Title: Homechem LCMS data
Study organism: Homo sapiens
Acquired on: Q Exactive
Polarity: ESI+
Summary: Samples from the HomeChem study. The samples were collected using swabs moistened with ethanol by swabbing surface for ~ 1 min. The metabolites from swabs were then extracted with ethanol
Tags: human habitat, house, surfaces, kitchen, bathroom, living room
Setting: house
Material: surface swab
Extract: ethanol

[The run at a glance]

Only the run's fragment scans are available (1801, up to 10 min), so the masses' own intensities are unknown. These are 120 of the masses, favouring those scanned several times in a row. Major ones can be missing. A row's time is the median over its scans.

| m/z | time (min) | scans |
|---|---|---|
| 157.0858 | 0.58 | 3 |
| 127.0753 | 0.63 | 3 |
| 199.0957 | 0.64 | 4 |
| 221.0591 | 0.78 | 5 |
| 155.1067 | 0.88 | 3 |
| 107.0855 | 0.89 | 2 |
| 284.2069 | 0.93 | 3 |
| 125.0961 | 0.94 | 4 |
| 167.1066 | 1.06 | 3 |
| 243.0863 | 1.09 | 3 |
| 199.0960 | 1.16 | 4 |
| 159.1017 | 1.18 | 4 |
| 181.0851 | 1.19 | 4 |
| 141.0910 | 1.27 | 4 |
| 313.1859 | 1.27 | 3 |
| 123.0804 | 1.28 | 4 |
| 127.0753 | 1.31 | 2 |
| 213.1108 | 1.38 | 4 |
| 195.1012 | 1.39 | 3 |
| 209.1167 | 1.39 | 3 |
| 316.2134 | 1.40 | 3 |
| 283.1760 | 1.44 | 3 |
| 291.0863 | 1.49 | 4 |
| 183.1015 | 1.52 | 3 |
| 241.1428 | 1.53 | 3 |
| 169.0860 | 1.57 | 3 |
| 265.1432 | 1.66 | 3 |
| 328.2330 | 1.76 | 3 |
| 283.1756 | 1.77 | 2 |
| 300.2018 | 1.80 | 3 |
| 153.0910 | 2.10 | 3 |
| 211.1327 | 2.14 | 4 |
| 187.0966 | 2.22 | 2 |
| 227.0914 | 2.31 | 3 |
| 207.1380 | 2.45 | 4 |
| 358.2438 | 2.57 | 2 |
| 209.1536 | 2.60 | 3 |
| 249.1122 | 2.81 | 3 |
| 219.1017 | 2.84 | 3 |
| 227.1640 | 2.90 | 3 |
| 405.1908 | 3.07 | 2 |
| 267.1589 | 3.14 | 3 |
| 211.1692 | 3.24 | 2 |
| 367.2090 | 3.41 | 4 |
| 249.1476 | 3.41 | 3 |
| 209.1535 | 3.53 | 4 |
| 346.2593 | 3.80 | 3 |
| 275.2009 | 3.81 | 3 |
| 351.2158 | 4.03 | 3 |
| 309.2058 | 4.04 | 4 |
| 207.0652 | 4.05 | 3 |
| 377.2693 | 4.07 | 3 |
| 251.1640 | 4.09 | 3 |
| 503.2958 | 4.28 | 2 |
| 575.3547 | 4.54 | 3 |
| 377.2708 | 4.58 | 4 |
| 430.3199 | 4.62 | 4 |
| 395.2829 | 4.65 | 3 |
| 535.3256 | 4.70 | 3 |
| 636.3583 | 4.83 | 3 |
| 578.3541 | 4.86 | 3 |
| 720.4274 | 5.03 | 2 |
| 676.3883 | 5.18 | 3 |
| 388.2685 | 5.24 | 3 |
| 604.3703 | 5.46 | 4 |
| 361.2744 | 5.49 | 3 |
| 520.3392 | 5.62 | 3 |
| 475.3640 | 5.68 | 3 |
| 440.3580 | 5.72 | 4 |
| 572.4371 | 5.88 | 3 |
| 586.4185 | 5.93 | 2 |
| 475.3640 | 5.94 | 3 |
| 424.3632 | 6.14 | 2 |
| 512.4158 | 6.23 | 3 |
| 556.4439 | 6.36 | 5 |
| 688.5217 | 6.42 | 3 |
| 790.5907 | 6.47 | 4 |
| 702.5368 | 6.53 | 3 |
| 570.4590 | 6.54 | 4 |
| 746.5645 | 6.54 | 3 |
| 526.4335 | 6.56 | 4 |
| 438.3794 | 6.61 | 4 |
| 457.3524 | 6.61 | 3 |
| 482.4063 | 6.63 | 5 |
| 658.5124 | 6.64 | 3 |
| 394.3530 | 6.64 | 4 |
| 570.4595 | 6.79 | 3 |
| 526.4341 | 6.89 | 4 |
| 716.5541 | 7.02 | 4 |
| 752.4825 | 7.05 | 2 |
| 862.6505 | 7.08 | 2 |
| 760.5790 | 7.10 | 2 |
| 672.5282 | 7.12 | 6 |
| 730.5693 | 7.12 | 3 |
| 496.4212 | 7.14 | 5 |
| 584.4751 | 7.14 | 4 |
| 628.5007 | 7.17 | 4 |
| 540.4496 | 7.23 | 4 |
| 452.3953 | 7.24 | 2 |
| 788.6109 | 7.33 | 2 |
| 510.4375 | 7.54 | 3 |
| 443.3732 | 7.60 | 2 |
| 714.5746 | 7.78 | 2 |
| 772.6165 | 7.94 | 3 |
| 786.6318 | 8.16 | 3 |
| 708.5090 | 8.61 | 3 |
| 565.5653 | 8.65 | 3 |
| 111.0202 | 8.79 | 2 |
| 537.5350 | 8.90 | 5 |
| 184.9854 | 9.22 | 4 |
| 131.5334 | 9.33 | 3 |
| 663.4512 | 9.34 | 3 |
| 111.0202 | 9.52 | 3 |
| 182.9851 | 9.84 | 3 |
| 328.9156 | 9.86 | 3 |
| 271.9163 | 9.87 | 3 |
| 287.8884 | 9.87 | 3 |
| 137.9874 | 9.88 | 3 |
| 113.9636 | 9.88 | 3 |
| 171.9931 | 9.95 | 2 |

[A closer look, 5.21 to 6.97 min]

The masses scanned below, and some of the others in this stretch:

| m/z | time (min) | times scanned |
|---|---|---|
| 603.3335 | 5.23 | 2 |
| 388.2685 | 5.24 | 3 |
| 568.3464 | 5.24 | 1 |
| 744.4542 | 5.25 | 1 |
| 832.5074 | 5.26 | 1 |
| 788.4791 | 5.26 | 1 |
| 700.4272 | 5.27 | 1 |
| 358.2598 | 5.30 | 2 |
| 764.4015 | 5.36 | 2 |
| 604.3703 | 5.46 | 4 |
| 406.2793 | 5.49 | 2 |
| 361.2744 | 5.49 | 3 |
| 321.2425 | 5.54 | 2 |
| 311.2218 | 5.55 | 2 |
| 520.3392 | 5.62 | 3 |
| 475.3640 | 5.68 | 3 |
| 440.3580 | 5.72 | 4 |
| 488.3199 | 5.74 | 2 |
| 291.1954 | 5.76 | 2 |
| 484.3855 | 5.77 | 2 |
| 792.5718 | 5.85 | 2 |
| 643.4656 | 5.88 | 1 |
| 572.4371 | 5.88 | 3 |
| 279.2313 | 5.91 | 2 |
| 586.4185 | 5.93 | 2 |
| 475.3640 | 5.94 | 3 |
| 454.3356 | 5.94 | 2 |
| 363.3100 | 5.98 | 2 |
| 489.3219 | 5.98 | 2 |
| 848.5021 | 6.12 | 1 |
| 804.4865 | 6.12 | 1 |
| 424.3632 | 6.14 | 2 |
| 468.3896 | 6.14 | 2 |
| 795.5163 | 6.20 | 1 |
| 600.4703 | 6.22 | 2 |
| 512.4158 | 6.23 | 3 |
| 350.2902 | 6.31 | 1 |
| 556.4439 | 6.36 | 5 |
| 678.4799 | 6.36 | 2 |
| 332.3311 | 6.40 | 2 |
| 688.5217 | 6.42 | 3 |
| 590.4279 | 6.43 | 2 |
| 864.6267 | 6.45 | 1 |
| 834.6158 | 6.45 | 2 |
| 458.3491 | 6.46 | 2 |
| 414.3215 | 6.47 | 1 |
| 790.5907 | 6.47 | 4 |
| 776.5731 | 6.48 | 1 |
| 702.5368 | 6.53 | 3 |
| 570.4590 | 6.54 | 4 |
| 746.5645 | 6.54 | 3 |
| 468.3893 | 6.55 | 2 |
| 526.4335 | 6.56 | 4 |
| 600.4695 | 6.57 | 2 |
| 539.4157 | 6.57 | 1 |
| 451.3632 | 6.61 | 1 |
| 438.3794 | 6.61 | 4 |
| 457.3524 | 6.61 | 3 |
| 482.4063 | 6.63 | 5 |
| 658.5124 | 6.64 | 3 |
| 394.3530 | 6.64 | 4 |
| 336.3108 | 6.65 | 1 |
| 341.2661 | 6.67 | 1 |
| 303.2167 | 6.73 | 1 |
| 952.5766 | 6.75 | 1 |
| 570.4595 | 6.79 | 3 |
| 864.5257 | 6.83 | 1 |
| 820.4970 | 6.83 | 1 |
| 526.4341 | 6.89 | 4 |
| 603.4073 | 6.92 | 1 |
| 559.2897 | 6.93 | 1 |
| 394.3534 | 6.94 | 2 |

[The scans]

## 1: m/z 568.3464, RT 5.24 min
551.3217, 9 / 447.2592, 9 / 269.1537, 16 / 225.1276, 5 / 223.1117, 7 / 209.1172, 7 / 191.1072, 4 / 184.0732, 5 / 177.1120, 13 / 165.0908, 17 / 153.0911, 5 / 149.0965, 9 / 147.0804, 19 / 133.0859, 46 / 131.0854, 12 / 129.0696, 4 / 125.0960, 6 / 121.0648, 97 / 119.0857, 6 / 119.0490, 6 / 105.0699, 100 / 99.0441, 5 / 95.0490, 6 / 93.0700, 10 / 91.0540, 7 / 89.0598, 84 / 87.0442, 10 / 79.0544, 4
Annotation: C30H50NO9+; most likely C30H46O9 as [M+NH4]+. No structure assigned.
Structure candidates for C30H46O9 [M+NH4]+, most likely first: CC(c1ccccc1)c1ccc(OCCOCCOCCOCCOCCOCCOCCOCCO)cc1 (in silico) 10%; something else 90%
Peaks: 79.0544 C6H7+; 87.0442 C4H7O2+; 89.0598 C4H9O2+; 91.0540 C7H7+; 93.0700 C7H9+; 95.0490 C6H7O+; 99.0441 C5H7O2+; 105.0699 C8H9+; 119.0490 C8H7O+; 119.0857 C9H11+; 121.0648 C8H9O+; 125.0960 C8H13O+; 129.0696 C10H9+; 131.0854 C10H11+; 133.0859 C6H13O3+; 147.0804 C10H11O+; 149.0965 C10H13O+; 153.0911 C9H13O2+; 165.0908 C10H13O2+; 177.1120 C8H17O4+; 191.1072 C12H15O2+; 209.1172 C12H17O3+; 223.1117 C16H15O+; 225.1276 C16H17O+; 269.1537 C18H21O2+; 447.2592 C22H39O9+; 551.3217 C30H47O9+ loss of NH3

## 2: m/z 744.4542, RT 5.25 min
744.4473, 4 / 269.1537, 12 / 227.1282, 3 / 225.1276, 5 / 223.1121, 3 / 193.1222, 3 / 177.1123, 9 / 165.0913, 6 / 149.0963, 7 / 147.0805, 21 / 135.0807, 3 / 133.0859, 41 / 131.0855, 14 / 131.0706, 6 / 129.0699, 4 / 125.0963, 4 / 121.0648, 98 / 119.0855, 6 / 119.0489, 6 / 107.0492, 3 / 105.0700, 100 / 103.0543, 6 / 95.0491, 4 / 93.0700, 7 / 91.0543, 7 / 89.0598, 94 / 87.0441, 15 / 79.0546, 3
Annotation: Ion formula probably C38H66NO13+.
Peaks: 87.0441 C4H7O2+; 89.0598 C4H9O2+; 91.0543 C7H7+; 93.0700 C7H9+; 103.0543 C8H7+; 105.0700 C8H9+; 119.0489 C8H7O+; 119.0855 C9H11+; 121.0648 C8H9O+; 131.0706 C6H11O3+; 131.0855 C10H11+; 133.0859 C6H13O3+; 147.0805 C10H11O+; 149.0963 C10H13O+; 165.0913 C10H13O2+; 177.1123 C8H17O4+; 225.1276 C16H17O+; 269.1537 C18H21O2+; 744.4473 precursor

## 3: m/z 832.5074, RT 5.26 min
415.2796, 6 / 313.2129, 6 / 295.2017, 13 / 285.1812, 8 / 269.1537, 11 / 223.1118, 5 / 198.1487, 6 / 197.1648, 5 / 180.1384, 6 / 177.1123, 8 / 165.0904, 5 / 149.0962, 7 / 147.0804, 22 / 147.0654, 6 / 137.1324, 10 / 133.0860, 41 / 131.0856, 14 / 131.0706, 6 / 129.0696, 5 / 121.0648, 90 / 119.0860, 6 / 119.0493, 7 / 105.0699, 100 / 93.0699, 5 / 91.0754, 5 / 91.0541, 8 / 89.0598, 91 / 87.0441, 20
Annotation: C42H74NO15+; most likely C42H70O15 as [M+NH4]+. No structure assigned.
Peaks: 87.0441 C4H7O2+; 89.0598 C4H9O2+; 91.0541 C7H7+; 91.0754 C4H11O2+; 93.0699 C7H9+; 105.0699 C8H9+; 119.0493 C8H7O+; 119.0860 C9H11+; 121.0648 C8H9O+; 129.0696 C10H9+; 131.0706 C6H11O3+; 131.0856 C10H11+; 133.0860 C6H13O3+; 137.1324 C10H17+; 147.0654 C6H11O4+; 147.0804 C10H11O+; 149.0962 C10H13O+; 165.0904 C10H13O2+; 177.1123 C8H17O4+; 180.1384 C11H18NO+; 198.1487 C11H20NO2+; 223.1118 C16H15O+; 269.1537 C18H21O2+

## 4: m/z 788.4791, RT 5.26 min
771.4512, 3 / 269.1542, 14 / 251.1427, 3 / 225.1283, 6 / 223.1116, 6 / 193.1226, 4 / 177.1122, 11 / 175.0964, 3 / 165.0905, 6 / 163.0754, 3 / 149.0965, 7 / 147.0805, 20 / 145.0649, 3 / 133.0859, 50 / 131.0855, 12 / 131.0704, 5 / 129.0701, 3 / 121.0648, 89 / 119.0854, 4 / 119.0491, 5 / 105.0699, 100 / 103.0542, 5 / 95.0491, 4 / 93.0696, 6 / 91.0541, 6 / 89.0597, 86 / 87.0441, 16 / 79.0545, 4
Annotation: C40H70NO14+; most likely C40H66O14 as [M+NH4]+. No structure assigned.
Peaks: 87.0441 C4H7O2+; 89.0597 C4H9O2+; 91.0541 C7H7+; 93.0696 C7H9+; 103.0542 C8H7+; 105.0699 C8H9+; 119.0491 C8H7O+; 121.0648 C8H9O+; 131.0704 C6H11O3+; 131.0855 C10H11+; 133.0859 C6H13O3+; 147.0805 C10H11O+; 149.0965 C10H13O+; 165.0905 C10H13O2+; 177.1122 C8H17O4+; 223.1116 C16H15O+; 225.1283 C16H17O+; 269.1542 C18H21O2+

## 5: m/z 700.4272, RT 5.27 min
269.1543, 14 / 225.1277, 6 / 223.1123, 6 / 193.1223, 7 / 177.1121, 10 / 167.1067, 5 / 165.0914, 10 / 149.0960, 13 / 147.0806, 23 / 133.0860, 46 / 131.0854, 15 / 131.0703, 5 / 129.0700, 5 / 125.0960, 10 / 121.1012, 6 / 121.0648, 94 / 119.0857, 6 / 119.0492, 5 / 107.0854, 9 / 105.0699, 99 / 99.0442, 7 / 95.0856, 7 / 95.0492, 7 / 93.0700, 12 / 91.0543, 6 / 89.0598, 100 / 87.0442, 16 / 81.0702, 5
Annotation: C36H62NO12+; most likely C36H58O12 as [M+NH4]+. No structure assigned. A better scan would help confirm this.
Peaks: 81.0702 C6H9+; 87.0442 C4H7O2+; 89.0598 C4H9O2+; 91.0543 C7H7+; 93.0700 C7H9+; 95.0492 C6H7O+; 95.0856 C7H11+; 99.0442 C5H7O2+; 105.0699 C8H9+; 107.0854 C8H11+; 119.0492 C8H7O+; 119.0857 C9H11+; 121.0648 C8H9O+; 121.1012 C9H13+; 125.0960 C8H13O+; 129.0700 C10H9+; 131.0703 C6H11O3+; 131.0854 C10H11+; 133.0860 C6H13O3+; 147.0806 C10H11O+; 149.0960 C10H13O+; 165.0914 C10H13O2+; 167.1067 C10H15O2+; 177.1121 C8H17O4+; 193.1223 C12H17O2+; 223.1123 C16H15O+; 225.1277 C16H17O+; 269.1543 C18H21O2+

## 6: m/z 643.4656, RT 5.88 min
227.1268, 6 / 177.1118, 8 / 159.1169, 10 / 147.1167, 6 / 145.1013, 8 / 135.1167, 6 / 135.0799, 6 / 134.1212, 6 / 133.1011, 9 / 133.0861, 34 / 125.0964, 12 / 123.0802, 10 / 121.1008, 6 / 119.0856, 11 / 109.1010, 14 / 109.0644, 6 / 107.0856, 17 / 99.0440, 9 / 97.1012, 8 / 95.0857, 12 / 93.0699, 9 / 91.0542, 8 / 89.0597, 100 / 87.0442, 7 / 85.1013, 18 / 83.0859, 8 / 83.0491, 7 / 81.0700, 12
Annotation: Ion formula C32H67O12+; adduct and structure open. Likely class: Organooxygen compounds. A better scan would help confirm this.
Peaks: 81.0700 C6H9+; 83.0491 C5H7O+; 83.0859 C6H11+; 85.1013 C6H13+; 87.0442 C4H7O2+; 89.0597 C4H9O2+; 91.0542 C7H7+; 93.0699 C7H9+; 95.0857 C7H11+; 97.1012 C7H13+; 99.0440 C5H7O2+; 107.0856 C8H11+; 109.0644 C7H9O+; 109.1010 C8H13+; 119.0856 C9H11+; 121.1008 C9H13+; 123.0802 C8H11O+; 125.0964 C8H13O+; 133.0861 C6H13O3+; 133.1011 C10H13+; 135.0799 C9H11O+; 135.1167 C10H15+; 145.1013 C11H13+; 147.1167 C11H15+; 159.1169 C12H15+; 177.1118 C8H17O4+; 227.1268 C12H19O4+

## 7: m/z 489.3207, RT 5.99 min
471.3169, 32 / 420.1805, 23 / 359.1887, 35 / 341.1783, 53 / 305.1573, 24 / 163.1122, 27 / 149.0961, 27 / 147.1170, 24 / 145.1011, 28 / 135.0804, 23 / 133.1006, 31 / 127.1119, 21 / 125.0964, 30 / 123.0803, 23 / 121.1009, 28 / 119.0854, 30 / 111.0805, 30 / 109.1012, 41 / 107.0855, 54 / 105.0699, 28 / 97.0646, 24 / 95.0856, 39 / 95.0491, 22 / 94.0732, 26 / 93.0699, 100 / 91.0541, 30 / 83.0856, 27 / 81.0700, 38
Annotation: Fragments with one fitting formula: 163.1122 C11H15O+, 149.0961 C10H13O+, 147.1170 C11H15+, 145.1011 C11H13+, 135.0804 C9H11O+, 133.1006 C10H13+, 127.1119 C8H15O+, 125.0964 C8H13O+, 123.0803 C8H11O+, 121.1009 C9H13+, 119.0854 C9H11+, 111.0805 C7H11O+, 109.1012 C8H13+, 107.0855 C8H11+, 105.0699 C8H9+, 97.0646 C6H9O+, 95.0856 C7H11+, 95.0491 C6H7O+, 93.0699 C7H9+, 91.0541 C7H7+, 83.0856 C6H11+, 81.0700 C6H9+. Commonly read as 91.0541 (benzyl or tropylium), though other structures fit.

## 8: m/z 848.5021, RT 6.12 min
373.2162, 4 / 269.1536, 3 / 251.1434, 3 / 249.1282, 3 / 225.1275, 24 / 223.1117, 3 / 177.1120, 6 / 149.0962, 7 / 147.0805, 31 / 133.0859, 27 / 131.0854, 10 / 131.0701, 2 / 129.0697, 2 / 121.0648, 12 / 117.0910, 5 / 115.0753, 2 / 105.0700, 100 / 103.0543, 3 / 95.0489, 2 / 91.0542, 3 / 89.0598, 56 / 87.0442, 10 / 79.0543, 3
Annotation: Ion formula probably C37H79NNaO16S+. Another ion of the same compound would help confirm this.
Peaks: 87.0442 C4H7O2+; 89.0598 C4H9O2+; 105.0700 C8H9+; 117.0910 C6H13O2+; 121.0648 C8H9O+; 131.0854 C10H11+; 133.0859 C6H13O3+; 147.0805 C10H11O+; 149.0962 C10H13O+; 177.1120 C8H17O4+

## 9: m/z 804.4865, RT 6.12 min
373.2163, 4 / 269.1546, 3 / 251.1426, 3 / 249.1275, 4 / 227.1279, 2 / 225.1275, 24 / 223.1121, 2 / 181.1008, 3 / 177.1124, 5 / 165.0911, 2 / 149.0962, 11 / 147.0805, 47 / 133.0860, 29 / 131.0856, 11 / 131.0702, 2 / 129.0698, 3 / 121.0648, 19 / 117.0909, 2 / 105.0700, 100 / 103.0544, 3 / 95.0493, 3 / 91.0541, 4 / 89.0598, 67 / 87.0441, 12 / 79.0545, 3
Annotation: C44H70NO12+; most likely C44H66O12 as [M+NH4]+. No structure assigned.
Peaks: 87.0441 C4H7O2+; 105.0700 C8H9+; 121.0648 C8H9O+; 131.0856 C10H11+; 147.0805 C10H11O+; 149.0962 C10H13O+; 225.1275 C16H17O+; 249.1275 C18H17O+; 373.2163 C26H29O2+

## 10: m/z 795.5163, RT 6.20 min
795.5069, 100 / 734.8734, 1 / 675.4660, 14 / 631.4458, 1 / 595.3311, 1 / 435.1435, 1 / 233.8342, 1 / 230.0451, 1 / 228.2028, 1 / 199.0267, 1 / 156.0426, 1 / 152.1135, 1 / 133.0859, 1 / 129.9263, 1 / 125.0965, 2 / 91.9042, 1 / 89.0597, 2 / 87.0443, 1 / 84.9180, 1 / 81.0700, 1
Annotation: Fragments with one fitting formula: 133.0859 C6H13O3+, 125.0965 C8H13O+, 89.0597 C4H9O2+, 87.0443 C4H7O2+, 81.0700 C6H9+. Commonly read as 89.0597 (polyethylene glycol unit), though other structures fit.

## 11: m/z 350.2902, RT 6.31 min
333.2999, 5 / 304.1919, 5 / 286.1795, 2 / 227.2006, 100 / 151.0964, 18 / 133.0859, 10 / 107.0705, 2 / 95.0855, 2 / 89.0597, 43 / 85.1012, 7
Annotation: Ion formula C18H40NO5+; adduct and structure open. Much of the strong signal is not assigned to this ion.

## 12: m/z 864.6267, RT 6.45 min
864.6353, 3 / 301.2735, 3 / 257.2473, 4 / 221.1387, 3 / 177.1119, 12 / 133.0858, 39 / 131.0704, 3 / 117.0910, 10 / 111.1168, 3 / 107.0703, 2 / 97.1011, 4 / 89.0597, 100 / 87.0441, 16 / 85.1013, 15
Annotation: C42H90NO16+; most likely C42H86O16 as [M+NH4]+. No structure assigned.
Peaks: 85.1013 C6H13+; 87.0441 C4H7O2+; 89.0597 C4H9O2+; 97.1011 C7H13+; 117.0910 C6H13O2+; 133.0858 C6H13O3+; 177.1119 C8H17O4+; 864.6353 precursor

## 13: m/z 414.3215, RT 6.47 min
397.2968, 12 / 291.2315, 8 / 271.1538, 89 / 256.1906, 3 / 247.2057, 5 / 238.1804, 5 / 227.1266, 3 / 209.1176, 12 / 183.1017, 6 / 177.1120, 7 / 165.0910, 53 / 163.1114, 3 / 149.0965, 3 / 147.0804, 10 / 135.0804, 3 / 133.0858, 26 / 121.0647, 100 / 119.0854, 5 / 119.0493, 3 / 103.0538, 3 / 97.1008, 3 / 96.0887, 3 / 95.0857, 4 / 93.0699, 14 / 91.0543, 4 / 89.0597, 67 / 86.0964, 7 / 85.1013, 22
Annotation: Ion formula C23H44NO5+; adduct and structure open.
Peaks: 85.1013 C6H13+; 91.0543 C7H7+; 93.0699 C7H9+; 119.0854 C9H11+; 121.0647 C8H9O+; 147.0804 C10H11O+; 165.0910 C10H13O2+; 183.1017 C10H15O3+; 209.1176 C12H17O3+; 238.1804 C14H24NO2+; 271.1538 C14H23O5+

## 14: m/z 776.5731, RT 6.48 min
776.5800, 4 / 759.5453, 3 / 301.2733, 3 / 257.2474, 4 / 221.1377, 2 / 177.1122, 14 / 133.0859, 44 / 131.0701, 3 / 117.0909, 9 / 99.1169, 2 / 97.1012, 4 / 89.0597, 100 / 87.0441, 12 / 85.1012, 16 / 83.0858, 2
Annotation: C38H82NO14+; most likely C38H78O14 as [M+NH4]+. No structure assigned.
Peaks: 85.1012 C6H13+; 87.0441 C4H7O2+; 89.0597 C4H9O2+; 117.0909 C6H13O2+; 133.0859 C6H13O3+; 177.1122 C8H17O4+; 776.5800 precursor

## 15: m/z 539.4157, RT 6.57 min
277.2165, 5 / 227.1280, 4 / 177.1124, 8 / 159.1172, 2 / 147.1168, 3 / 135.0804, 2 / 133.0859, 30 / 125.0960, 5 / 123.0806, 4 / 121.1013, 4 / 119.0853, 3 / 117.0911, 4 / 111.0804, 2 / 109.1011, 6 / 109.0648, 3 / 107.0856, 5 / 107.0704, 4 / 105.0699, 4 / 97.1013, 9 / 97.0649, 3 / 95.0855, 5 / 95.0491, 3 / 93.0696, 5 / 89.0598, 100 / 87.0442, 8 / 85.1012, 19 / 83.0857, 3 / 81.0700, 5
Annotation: Ion formula C28H59O9+; adduct and structure open. Likely class: Organooxygen compounds.
Peaks: 81.0700 C6H9+; 85.1012 C6H13+; 87.0442 C4H7O2+; 89.0598 C4H9O2+; 93.0696 C7H9+; 95.0855 C7H11+; 97.1013 C7H13+; 107.0856 C8H11+; 109.1011 C8H13+; 117.0911 C6H13O2+; 125.0960 C8H13O+; 133.0859 C6H13O3+; 177.1124 C8H17O4+; 227.1280 C12H19O4+; 277.2165 C18H29O2+

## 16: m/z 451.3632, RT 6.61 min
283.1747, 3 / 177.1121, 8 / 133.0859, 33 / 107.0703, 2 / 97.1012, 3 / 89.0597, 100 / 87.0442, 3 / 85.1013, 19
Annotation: Ion formula C24H51O7+; adduct and structure open. Likely class: Organooxygen compounds.
Peaks: 85.1013 C6H13+

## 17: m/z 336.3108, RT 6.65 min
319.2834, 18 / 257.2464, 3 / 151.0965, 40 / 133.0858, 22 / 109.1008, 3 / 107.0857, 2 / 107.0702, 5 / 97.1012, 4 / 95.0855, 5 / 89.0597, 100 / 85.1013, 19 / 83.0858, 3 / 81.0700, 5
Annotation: Likely Triethylene Glycol Monododecyl Ether, CCCCCCCCCCCCOCCOCCOCCO or a close isomer (C18H38O4, [M+NH4]+). Likely class: Organooxygen compounds.
Peaks: 81.0700 C6H9+; 85.1013 C6H13+; 95.0855 C7H11+; 107.0702 C4H11O3+; 151.0965 C6H15O4+; 319.2834 C18H39O4+ loss of NH3

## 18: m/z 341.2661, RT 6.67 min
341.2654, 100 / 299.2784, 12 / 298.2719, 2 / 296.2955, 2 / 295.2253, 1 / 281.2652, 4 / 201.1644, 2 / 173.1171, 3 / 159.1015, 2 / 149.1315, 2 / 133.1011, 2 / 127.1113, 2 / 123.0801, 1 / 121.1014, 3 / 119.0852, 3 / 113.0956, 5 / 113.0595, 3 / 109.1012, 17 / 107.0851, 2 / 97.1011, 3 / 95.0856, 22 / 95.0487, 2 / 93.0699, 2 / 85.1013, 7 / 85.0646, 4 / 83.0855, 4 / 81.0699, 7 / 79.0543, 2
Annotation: Comes out with scan 17, and the two masses fit one molecule, C18H38O4, as [M+NH4]+ there and [M+Na]+ here. Likely Triethylene Glycol Monododecyl Ether, CCCCCCCCCCCCOCCOCCOCCO or a close isomer (C18H38O4, [M+Na]+). Likely class: Organooxygen compounds. Another ion of the same compound would help confirm this.
Peaks: 79.0543 C6H7+; 81.0699 C6H9+; 83.0855 C6H11+; 85.0646 C5H9O+; 85.1013 C6H13+; 93.0699 C7H9+; 95.0487 C6H7O+; 95.0856 C7H11+; 97.1011 C7H13+; 107.0851 C8H11+; 109.1012 C8H13+; 113.0595 C6H9O2+; 113.0956 C7H13O+; 119.0852 C9H11+; 121.1014 C9H13+; 123.0801 C8H11O+; 127.1113 C8H15O+; 133.1011 C10H13+; 149.1315 C11H17+; 159.1015 C8H15O3+; 173.1171 C9H17O3+; 295.2253 C16H32NaO3+ loss of C2H6O; 341.2654 precursor

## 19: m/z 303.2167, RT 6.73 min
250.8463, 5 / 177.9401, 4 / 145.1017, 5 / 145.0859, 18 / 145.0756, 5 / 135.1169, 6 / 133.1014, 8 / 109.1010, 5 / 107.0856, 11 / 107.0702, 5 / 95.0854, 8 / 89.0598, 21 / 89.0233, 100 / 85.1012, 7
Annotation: C16H31O5+; most likely C16H30O5 as [M+H]+. No structure assigned.
Peaks: 85.1012 C6H13+; 89.0233 C3H5O3+; 89.0598 C4H9O2+; 95.0854 C7H11+; 107.0702 C4H11O3+; 107.0856 C8H11+; 109.1010 C8H13+; 133.1014 C10H13+; 135.1169 C10H15+; 145.0859 C7H13O3+; 145.1017 C11H13+

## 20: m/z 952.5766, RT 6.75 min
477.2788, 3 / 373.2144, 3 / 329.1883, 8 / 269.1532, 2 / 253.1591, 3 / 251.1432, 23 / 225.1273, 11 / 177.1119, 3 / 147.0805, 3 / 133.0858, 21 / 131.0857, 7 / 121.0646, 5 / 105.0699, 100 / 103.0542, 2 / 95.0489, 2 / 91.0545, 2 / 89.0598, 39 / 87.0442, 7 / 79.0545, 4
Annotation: Fragments with one fitting formula: 133.0858 C6H13O3+, 131.0857 C10H11+, 121.0646 C8H9O+, 105.0699 C8H9+, 89.0598 C4H9O2+, 87.0442 C4H7O2+. Commonly read as 133.0858 (polyethylene glycol unit), 89.0598 (polyethylene glycol unit), though other structures fit.

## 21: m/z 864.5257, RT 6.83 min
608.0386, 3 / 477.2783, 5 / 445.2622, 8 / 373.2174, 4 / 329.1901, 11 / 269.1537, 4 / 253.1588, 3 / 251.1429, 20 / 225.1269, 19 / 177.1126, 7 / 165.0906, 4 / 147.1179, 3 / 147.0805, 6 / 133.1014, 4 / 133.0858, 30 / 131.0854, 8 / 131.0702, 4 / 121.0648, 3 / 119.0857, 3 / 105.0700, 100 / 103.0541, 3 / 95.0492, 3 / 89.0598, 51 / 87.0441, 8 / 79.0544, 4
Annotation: Fragments with one fitting formula: 133.0858 C6H13O3+, 131.0854 C10H11+, 105.0700 C8H9+, 89.0598 C4H9O2+, 87.0441 C4H7O2+. Commonly read as 133.0858 (polyethylene glycol unit), 89.0598 (polyethylene glycol unit), though other structures fit.

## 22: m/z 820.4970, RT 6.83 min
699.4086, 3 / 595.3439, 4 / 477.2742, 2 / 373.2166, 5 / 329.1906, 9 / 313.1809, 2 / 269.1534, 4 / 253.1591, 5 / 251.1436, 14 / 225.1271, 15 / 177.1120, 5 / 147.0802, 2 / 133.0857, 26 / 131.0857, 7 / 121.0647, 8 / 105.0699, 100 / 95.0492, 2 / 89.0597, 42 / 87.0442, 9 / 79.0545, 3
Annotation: Fragments with one fitting formula: 133.0857 C6H13O3+, 131.0857 C10H11+, 121.0647 C8H9O+, 105.0699 C8H9+, 89.0597 C4H9O2+, 87.0442 C4H7O2+. Commonly read as 133.0857 (polyethylene glycol unit), 89.0597 (polyethylene glycol unit), though other structures fit.

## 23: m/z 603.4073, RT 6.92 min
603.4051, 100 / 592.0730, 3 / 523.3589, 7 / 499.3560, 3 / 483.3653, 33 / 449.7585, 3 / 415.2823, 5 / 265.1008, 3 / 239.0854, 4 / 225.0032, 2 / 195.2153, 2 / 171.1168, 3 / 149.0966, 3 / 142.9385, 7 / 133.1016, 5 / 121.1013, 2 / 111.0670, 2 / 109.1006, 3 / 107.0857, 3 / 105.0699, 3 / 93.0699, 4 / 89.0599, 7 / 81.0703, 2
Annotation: C30H60NaO10+; most likely C30H60O10 as [M+Na]+. No structure assigned. Another ion of the same compound would help confirm this.
Peaks: 81.0703 C6H9+; 89.0599 C4H9O2+; 93.0699 C7H9+; 105.0699 C8H9+; 107.0857 C8H11+; 109.1006 C8H13+; 121.1013 C9H13+; 133.1016 C10H13+; 149.0966 C10H13O+; 171.1168 C13H15+; 483.3653 C26H52NaO6+; 603.4051 precursor

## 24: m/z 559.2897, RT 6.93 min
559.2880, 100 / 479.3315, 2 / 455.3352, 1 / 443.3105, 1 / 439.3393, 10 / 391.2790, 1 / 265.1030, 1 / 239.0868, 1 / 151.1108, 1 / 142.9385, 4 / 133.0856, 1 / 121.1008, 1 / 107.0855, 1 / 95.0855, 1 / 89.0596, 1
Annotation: Ion formula probably C29H44NaO9+. A better scan would help confirm this.

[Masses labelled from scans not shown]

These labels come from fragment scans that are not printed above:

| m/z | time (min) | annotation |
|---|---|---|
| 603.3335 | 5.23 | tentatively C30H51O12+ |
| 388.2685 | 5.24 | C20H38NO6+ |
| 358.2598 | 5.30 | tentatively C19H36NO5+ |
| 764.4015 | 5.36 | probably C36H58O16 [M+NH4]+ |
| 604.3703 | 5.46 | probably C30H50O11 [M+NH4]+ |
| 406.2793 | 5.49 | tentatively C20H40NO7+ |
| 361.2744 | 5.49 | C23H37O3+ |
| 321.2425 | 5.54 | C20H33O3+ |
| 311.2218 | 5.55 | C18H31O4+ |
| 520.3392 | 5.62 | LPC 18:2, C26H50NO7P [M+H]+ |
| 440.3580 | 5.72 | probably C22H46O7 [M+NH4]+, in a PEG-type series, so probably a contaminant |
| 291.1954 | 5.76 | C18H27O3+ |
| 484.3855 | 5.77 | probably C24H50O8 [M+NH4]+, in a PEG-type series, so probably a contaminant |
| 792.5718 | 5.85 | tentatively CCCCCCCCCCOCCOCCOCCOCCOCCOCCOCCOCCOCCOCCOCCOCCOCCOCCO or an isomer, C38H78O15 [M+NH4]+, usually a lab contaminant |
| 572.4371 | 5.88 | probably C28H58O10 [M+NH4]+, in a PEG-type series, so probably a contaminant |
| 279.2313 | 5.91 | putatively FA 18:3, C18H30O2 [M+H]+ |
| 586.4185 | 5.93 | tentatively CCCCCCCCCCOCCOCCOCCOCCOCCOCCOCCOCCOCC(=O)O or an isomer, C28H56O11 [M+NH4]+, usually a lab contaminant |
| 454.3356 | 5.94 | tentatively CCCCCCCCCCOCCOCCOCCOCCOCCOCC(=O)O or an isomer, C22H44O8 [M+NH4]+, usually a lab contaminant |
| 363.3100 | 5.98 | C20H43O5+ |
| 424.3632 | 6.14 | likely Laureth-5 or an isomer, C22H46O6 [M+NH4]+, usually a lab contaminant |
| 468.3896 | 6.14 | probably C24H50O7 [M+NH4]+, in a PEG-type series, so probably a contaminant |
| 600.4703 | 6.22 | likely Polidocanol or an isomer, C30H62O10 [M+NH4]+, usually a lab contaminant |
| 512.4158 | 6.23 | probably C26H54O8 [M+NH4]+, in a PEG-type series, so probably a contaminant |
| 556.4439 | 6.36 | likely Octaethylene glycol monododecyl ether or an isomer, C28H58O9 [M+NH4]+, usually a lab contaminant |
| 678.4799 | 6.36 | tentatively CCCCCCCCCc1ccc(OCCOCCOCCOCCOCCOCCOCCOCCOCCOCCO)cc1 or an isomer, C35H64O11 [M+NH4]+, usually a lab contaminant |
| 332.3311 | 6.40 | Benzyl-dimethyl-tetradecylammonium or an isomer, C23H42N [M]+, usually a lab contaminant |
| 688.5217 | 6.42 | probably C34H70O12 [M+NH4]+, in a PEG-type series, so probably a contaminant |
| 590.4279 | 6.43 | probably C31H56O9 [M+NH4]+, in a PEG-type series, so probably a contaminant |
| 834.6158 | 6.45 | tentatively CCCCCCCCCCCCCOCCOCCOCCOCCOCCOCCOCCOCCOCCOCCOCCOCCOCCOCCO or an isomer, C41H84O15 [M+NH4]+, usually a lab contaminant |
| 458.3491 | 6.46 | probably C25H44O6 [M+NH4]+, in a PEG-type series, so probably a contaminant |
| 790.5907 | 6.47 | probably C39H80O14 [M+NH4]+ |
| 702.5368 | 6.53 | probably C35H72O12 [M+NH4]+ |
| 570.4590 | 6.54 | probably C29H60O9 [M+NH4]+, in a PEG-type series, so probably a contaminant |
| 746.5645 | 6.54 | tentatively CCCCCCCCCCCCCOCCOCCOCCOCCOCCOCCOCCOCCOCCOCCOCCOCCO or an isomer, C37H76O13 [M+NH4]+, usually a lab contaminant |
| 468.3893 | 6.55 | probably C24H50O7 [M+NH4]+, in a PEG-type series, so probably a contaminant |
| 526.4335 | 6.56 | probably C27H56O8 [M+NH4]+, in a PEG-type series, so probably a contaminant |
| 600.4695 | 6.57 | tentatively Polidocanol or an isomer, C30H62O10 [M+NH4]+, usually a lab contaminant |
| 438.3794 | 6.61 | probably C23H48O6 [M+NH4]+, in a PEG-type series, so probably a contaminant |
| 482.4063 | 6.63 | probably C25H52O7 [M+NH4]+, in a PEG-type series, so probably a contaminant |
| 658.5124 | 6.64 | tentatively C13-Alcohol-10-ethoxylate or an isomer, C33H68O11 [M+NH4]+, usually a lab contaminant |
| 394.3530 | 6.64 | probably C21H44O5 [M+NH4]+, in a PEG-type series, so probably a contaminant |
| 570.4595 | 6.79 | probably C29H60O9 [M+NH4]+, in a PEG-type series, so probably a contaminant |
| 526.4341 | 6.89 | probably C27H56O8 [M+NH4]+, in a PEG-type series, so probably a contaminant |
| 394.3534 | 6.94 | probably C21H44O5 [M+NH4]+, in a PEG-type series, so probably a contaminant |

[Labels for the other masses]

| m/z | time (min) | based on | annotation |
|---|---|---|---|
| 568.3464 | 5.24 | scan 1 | probably C30H46O9 [M+NH4]+ |
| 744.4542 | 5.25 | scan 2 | tentatively C38H66NO13+, in a PEG-type series, so probably a contaminant |
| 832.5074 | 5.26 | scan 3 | probably C42H70O15 [M+NH4]+, in a PEG-type series, so probably a contaminant |
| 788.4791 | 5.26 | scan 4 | probably C40H66O14 [M+NH4]+, in a PEG-type series, so probably a contaminant |
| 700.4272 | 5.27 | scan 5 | probably C36H58O12 [M+NH4]+, in a PEG-type series, so probably a contaminant |
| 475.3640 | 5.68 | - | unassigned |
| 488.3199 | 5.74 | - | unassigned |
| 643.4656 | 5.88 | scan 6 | probably C32H67O12+ |
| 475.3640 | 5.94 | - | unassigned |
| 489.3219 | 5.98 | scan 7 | unassigned |
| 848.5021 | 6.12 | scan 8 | tentatively C37H79NNaO16S+ |
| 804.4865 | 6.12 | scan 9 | probably C44H66O12 [M+NH4]+ |
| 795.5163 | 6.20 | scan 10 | unassigned |
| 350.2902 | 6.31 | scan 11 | probably C18H40NO5+ (the spectrum may be mixed) |
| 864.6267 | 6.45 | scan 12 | probably C42H86O16 [M+NH4]+, in a PEG-type series, so probably a contaminant |
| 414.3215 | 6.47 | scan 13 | C23H44NO5+, in a PEG-type series, so probably a contaminant |
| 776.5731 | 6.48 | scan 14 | probably C38H78O14 [M+NH4]+, in a PEG-type series, so probably a contaminant |
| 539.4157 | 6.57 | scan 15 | C28H59O9+ |
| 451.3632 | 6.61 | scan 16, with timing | probably [M+H]+ of the molecule that gives 468.3893 (C24H50O7), in a PEG-type series, so probably a contaminant |
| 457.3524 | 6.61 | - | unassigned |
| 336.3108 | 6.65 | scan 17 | likely Triethylene Glycol Monododecyl Ether or an isomer, C18H38O4 [M+NH4]+, usually a lab contaminant |
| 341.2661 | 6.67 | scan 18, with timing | probably [M+Na]+ of the molecule that gives 336.3108 (likely Triethylene Glycol Monododecyl Ether or an isomer), usually a lab contaminant |
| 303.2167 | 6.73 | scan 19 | probably C16H30O5 [M+H]+ |
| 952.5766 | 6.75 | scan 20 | unassigned |
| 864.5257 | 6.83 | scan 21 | unassigned |
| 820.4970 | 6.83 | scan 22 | unassigned |
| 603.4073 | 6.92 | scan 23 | probably C30H60O10 [M+Na]+ |
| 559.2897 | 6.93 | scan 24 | tentatively C29H44NaO9+ |

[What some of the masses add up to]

- At 6.55 min, 2 masses probably come from one molecule, C24H50O7, in a PEG-type series, so probably a contaminant: 468.3893 [M+NH4]+ and 451.3632 [M+H]+.
- At 6.65 min, 2 masses probably come from one molecule, likely Triethylene Glycol Monododecyl Ether or an isomer (C18H38O4), usually a lab contaminant: 336.3108 [M+NH4]+ and 341.2661 [M+Na]+.